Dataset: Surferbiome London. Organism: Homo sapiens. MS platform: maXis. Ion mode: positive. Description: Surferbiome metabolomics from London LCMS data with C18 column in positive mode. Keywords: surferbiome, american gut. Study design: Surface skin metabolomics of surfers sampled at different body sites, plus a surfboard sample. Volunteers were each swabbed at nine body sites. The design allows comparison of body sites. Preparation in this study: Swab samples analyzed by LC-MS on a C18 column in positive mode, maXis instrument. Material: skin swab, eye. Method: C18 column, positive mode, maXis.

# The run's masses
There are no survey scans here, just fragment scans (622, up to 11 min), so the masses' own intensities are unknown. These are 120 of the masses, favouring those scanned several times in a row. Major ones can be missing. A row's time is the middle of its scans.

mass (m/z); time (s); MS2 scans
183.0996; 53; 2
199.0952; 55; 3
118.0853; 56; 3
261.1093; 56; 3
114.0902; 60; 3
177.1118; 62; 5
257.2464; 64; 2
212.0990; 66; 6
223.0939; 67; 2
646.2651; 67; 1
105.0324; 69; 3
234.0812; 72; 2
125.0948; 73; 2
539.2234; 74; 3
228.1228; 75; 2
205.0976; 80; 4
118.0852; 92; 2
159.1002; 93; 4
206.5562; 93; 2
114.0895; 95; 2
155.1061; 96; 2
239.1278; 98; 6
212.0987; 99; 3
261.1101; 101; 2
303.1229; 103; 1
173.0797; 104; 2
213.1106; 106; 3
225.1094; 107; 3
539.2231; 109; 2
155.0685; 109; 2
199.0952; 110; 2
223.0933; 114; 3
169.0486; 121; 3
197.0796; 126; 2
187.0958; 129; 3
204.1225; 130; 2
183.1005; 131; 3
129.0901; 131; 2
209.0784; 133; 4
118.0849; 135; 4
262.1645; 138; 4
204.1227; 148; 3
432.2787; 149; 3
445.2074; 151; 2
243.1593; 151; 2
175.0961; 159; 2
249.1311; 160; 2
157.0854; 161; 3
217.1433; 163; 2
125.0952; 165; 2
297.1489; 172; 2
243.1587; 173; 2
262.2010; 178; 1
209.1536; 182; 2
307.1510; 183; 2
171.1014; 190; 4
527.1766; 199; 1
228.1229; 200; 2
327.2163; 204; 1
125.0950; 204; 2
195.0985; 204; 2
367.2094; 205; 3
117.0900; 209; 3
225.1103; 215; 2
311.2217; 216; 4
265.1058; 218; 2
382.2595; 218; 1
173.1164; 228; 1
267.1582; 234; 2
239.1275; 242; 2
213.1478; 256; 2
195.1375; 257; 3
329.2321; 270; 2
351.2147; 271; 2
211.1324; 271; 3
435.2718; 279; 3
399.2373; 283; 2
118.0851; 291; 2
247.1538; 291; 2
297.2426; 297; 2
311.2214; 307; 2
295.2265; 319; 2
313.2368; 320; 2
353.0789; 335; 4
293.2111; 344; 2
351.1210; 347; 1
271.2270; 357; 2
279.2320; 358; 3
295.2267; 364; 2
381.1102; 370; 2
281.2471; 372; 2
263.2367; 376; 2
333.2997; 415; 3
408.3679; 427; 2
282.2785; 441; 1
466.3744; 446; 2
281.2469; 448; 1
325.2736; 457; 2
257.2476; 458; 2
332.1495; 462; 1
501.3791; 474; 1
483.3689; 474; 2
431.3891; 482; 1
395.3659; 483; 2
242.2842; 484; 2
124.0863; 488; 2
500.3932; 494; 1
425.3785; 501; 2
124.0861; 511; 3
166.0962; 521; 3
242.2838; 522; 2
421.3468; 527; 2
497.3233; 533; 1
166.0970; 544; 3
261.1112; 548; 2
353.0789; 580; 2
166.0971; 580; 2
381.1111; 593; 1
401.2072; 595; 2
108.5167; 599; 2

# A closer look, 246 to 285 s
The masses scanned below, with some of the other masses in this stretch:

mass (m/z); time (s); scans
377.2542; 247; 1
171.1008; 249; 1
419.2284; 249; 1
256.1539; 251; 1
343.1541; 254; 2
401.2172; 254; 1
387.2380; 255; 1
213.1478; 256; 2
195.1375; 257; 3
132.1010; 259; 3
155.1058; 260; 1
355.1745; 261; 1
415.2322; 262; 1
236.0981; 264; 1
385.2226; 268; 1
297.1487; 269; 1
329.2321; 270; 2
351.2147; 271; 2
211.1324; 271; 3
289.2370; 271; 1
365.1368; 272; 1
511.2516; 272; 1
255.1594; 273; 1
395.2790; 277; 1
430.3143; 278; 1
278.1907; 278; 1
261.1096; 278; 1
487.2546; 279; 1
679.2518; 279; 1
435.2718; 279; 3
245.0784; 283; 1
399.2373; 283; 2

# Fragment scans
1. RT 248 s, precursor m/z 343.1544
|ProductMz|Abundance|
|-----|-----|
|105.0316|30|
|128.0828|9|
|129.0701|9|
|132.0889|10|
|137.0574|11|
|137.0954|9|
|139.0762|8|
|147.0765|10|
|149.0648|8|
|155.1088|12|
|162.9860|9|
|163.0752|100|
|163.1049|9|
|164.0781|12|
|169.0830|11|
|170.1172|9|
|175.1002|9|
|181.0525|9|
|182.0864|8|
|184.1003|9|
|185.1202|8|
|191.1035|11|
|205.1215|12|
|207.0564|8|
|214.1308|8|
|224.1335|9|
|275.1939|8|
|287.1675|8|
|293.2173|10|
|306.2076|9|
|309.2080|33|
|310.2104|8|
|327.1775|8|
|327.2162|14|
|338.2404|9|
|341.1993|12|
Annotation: [M+H]+ of C20H22O5; a weak lead is Di(propylene glycol) dibenzoate, CC(COCC(C)OC(=O)c1ccccc1)OC(=O)c1ccccc1 or something close to it. Much of the strong signal is not assigned to this ion.

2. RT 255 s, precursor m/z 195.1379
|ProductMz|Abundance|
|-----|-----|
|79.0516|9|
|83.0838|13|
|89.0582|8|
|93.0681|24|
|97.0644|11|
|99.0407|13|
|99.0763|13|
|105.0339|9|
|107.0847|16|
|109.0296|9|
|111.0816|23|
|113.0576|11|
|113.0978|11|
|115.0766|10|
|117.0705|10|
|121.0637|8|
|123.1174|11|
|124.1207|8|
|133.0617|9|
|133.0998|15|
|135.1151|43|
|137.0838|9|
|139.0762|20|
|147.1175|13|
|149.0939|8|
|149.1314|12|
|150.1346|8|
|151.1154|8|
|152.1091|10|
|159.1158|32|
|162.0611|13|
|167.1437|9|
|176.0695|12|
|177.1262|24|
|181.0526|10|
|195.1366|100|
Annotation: The ion is C12H19O2+.

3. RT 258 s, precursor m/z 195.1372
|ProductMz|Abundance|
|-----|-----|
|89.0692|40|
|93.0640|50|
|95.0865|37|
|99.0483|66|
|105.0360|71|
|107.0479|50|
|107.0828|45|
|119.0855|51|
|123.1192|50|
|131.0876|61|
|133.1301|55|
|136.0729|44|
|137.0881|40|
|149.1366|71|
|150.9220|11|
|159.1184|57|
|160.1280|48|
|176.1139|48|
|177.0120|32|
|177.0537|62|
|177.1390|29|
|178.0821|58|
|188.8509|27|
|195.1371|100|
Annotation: The ion is C12H19O2+. This scan alone may not settle the call. Much of the strong signal is not assigned to this ion.

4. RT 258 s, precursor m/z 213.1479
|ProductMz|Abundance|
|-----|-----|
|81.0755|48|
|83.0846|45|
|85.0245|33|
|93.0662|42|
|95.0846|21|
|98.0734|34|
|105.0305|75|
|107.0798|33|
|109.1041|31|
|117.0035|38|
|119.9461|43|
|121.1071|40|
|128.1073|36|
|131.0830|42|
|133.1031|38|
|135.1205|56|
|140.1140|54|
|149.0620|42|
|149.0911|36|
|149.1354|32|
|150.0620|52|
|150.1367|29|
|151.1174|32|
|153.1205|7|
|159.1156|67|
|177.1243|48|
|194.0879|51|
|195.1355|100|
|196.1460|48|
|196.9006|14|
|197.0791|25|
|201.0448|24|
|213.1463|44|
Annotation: The ion is C12H21O3+. This scan alone may not settle the call. Much of the strong signal is not assigned to this ion.

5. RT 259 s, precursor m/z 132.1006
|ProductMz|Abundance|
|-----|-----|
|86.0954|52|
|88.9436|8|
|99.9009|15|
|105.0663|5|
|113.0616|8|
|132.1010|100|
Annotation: Neutral losses: CH2O2 to 86.0954. Small ions: 86.0954 C5H12N+. Often a marker: 86.0954 (leucine or isoleucine immonium); isomers are possible. Formula: undetermined. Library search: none.

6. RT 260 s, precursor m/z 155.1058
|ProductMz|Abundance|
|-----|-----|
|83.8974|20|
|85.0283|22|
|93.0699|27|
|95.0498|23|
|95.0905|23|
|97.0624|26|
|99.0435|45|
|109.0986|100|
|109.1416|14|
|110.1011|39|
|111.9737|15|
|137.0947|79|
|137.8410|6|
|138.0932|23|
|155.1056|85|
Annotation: The ion is C9H15O2+. This scan alone may not settle the call.

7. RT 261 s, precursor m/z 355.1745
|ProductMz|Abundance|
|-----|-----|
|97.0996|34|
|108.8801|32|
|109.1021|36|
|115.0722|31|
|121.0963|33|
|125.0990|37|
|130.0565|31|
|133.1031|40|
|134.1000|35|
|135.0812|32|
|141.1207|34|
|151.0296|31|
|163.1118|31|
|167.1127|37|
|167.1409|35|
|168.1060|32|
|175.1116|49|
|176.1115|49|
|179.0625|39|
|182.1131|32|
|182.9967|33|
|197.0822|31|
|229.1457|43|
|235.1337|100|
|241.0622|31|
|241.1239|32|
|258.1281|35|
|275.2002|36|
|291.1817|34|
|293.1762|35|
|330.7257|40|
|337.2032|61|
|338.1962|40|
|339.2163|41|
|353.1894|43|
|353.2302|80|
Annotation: Ion formula probably C18H27O7+. This scan alone may not settle the call. Much of the strong signal is not assigned to this ion.

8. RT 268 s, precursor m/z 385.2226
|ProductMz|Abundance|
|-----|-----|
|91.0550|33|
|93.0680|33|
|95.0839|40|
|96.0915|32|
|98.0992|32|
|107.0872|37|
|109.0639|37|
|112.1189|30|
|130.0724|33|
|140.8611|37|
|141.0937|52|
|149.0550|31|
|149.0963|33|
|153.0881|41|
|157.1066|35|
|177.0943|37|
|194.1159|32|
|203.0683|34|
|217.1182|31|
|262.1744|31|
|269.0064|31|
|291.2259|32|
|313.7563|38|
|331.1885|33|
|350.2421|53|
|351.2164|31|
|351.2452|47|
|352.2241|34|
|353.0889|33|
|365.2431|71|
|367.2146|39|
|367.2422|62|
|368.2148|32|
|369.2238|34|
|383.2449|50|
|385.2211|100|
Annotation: Ion formula probably C20H33O7+. Much of the strong signal is not assigned to this ion.

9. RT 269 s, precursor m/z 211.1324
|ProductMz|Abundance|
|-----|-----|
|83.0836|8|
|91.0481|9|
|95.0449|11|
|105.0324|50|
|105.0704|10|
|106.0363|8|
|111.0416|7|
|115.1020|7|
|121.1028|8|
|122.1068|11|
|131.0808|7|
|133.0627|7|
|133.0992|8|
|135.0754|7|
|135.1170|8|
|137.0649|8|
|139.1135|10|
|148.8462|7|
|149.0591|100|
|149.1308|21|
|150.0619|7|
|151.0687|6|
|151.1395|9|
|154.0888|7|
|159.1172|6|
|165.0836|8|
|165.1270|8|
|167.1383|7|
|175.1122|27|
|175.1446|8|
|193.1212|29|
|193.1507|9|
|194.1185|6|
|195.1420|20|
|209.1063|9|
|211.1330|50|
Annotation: The ion is C12H19O3+. Estimated probability 0.90.
Peaks: m/z 105.0324 C7H5O+ | m/z 105.0704 C8H9+ | m/z 135.1170 C10H15+ loss of C2H4O3 | m/z 149.0591 C9H9O2+ | m/z 165.1270 C11H17O+ loss of CH2O2 | m/z 193.1212 C12H17O2+ loss of H2O | m/z 211.1330 C12H19O3+ precursor

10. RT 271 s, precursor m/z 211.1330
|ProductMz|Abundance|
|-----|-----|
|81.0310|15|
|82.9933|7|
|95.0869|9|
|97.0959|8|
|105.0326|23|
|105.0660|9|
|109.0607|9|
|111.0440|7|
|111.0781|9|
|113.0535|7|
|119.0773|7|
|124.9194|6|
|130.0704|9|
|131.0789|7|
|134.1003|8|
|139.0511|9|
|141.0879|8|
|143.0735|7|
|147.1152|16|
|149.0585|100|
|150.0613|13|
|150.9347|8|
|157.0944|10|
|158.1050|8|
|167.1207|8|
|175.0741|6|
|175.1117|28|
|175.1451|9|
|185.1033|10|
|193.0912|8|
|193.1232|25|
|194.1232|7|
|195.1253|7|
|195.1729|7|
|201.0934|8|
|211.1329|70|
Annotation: The ion is C12H19O3+. Estimated probability 0.98.
Peaks: m/z 105.0326 C7H5O+ | m/z 111.0440 C6H7O2+ | m/z 149.0585 C9H9O2+ | m/z 175.1117 C12H15O+ loss of 2 H2O | m/z 211.1329 C12H19O3+ precursor

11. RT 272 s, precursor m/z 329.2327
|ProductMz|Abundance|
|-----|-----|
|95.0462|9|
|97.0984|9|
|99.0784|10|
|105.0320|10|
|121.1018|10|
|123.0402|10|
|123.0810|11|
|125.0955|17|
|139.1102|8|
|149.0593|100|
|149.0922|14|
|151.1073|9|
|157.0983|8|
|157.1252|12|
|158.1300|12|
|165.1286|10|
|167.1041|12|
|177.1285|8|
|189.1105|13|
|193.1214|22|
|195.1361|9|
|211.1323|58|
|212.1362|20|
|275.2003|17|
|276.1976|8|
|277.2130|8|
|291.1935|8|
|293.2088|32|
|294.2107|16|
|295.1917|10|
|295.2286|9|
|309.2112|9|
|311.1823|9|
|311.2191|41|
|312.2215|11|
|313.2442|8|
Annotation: The ion is C18H33O5+. This scan alone may not settle the call. Estimated probability 0.93.
Peaks: m/z 125.0955 C8H13O+ | m/z 149.0593 C9H9O2+ | m/z 189.1105 C9H17O4+ | m/z 195.1361 C12H19O2+ | m/z 211.1323 C12H19O3+ | m/z 275.2003 C18H27O2+ loss of 3 H2O | m/z 293.2088 C18H29O3+ loss of 2 H2O | m/z 311.2191 C18H31O4+ loss of H2O

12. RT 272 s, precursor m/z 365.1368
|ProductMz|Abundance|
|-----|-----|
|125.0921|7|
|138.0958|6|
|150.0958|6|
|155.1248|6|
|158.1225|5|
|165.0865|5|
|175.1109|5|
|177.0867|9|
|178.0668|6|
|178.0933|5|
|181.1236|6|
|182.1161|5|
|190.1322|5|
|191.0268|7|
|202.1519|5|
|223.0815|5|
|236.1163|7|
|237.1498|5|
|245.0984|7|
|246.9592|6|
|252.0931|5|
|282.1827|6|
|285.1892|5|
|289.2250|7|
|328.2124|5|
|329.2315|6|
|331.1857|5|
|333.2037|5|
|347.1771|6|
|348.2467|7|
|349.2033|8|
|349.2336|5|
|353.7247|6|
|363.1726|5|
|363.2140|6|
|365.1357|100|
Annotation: The ion is C20H22NaO5+. This ion alone may not settle the call.

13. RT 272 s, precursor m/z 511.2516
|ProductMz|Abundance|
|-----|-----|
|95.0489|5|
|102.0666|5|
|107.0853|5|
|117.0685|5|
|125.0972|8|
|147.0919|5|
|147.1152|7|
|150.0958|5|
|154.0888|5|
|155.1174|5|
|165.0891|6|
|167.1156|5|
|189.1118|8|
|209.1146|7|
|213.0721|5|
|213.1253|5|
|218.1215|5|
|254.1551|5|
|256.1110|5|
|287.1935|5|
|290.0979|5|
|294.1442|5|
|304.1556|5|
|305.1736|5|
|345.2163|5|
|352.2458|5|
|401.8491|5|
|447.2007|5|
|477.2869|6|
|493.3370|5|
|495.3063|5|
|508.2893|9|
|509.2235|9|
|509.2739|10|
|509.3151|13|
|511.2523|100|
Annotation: Ion formula probably C24H40NaO10+. This ion alone may not settle the call.

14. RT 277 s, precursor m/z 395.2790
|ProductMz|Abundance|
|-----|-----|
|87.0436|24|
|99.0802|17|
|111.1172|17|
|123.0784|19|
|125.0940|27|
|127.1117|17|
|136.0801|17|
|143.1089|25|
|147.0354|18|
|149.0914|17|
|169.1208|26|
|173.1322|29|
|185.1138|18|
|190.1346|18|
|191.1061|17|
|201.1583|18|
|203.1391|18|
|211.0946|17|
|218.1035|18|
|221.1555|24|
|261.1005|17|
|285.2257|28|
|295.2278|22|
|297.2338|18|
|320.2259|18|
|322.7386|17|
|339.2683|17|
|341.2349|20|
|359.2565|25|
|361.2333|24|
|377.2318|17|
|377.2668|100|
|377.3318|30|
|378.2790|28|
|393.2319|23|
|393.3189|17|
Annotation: Ion formula probably C23H39O5+.

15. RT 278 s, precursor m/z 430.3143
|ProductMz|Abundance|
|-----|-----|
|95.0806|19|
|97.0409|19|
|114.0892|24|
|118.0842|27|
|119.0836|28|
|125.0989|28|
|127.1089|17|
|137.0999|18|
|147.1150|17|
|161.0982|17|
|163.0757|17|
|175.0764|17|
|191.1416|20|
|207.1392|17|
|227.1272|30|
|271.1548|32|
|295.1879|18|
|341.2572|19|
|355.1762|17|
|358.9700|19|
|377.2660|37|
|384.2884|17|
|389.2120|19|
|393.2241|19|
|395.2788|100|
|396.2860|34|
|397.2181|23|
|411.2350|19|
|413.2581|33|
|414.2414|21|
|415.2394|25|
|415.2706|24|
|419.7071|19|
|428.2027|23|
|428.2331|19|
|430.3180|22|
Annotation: Formula: undetermined. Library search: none.

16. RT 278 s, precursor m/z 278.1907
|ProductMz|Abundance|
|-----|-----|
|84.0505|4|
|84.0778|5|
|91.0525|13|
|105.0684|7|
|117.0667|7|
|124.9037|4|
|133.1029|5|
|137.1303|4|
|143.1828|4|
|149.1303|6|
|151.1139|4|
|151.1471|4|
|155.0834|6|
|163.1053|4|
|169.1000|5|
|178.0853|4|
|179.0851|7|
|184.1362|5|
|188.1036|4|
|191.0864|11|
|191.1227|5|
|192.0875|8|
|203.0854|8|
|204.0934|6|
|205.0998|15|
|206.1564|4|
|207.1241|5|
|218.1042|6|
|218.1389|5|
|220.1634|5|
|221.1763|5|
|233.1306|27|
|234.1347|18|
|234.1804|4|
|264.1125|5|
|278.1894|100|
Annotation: The ion is C20H24N+.

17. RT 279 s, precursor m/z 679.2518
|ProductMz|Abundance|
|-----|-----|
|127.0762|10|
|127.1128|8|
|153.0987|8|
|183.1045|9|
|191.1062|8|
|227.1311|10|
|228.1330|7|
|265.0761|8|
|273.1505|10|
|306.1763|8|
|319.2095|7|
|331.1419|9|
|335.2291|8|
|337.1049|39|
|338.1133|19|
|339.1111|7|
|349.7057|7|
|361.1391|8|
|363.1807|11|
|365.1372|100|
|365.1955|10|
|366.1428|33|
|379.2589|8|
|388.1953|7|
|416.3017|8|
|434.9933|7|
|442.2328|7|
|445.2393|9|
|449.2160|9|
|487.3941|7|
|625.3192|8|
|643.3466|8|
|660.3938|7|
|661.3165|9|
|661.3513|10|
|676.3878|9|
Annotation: Ion formula probably C36H35N6O8+. Estimated probability 0.58.
Ranked candidates for C36H34N6O8 [M+H]+: CCOc1nc2cccc(C(=O)OC(C)OC(=O)OCc3nc(C)c(C)nc3C)c2n1Cc1ccc(-c2ccccc2-c2noc(=O)[nH]2)cc1 13% | something else 87%
Peaks: m/z 191.1062 C12H15O2+ | m/z 228.1330 C10H18N3O3+ | m/z 331.1419 C21H19N2O2+ | m/z 338.1133 C18H16N3O4+ | m/z 445.2393 C30H29N4+

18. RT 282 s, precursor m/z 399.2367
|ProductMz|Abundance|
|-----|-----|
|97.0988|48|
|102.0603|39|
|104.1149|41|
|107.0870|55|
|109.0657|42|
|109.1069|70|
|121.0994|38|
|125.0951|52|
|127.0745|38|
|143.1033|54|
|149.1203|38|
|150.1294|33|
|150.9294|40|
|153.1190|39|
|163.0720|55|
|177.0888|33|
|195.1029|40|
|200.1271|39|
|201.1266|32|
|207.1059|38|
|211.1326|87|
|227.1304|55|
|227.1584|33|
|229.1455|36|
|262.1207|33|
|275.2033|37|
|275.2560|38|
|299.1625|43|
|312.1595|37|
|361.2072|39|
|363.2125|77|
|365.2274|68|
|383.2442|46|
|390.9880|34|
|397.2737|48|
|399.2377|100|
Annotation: Ion formula probably C21H35O7+. This scan alone may not settle the call. Much of the strong signal is not assigned to this ion.

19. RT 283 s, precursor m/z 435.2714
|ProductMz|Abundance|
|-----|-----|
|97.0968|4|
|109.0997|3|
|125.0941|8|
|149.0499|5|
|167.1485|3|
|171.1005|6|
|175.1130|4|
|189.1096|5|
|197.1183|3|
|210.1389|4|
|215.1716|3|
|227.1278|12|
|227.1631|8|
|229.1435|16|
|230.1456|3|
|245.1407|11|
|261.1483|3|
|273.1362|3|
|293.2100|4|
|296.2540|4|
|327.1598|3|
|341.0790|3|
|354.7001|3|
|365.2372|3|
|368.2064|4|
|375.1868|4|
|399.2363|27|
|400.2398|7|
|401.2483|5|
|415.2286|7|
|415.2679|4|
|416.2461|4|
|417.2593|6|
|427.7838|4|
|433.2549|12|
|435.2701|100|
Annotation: Neutral losses: H2O to 417.2593. Formula: undetermined. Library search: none.

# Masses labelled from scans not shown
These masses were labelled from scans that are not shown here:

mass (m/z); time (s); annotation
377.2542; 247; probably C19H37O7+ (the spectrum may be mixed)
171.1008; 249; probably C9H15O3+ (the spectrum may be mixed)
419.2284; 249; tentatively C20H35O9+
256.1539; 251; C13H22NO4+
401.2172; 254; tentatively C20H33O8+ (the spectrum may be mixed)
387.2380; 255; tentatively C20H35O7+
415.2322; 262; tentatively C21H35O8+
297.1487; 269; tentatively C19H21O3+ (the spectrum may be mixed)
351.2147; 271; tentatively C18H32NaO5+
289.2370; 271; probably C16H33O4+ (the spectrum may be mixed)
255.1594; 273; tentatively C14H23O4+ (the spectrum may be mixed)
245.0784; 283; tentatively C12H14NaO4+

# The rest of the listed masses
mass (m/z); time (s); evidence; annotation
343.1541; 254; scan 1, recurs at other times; tentatively Di(propylene glycol) dibenzoate or an isomer, C20H22O5 [M+H]+ (the spectrum may be mixed), usually a lab contaminant (perhaps background, or a peak's tail)
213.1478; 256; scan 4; probably C12H21O3+ (the spectrum may be mixed)
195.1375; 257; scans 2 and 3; probably C12H19O2+
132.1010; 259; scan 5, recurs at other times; no label (perhaps background, or a peak's tail)
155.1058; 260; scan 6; probably C9H15O2+
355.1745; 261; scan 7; tentatively C18H27O7+ (the spectrum may be mixed)
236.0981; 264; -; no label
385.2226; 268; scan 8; tentatively C20H33O7+ (the spectrum may be mixed)
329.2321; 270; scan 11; probably C18H33O5+
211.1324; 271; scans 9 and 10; C12H19O3+
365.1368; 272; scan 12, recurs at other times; probably C20H22NaO5+ (perhaps background, or a peak's tail)
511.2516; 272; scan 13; tentatively C24H40NaO10+
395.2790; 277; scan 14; tentatively C23H39O5+
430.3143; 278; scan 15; no label
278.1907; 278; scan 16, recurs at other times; probably C20H24N+ (perhaps background, or a peak's tail)
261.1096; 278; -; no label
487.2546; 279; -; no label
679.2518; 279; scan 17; tentatively C36H35N6O8+
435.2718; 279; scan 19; no label
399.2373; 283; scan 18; tentatively C21H35O7+ (the spectrum may be mixed)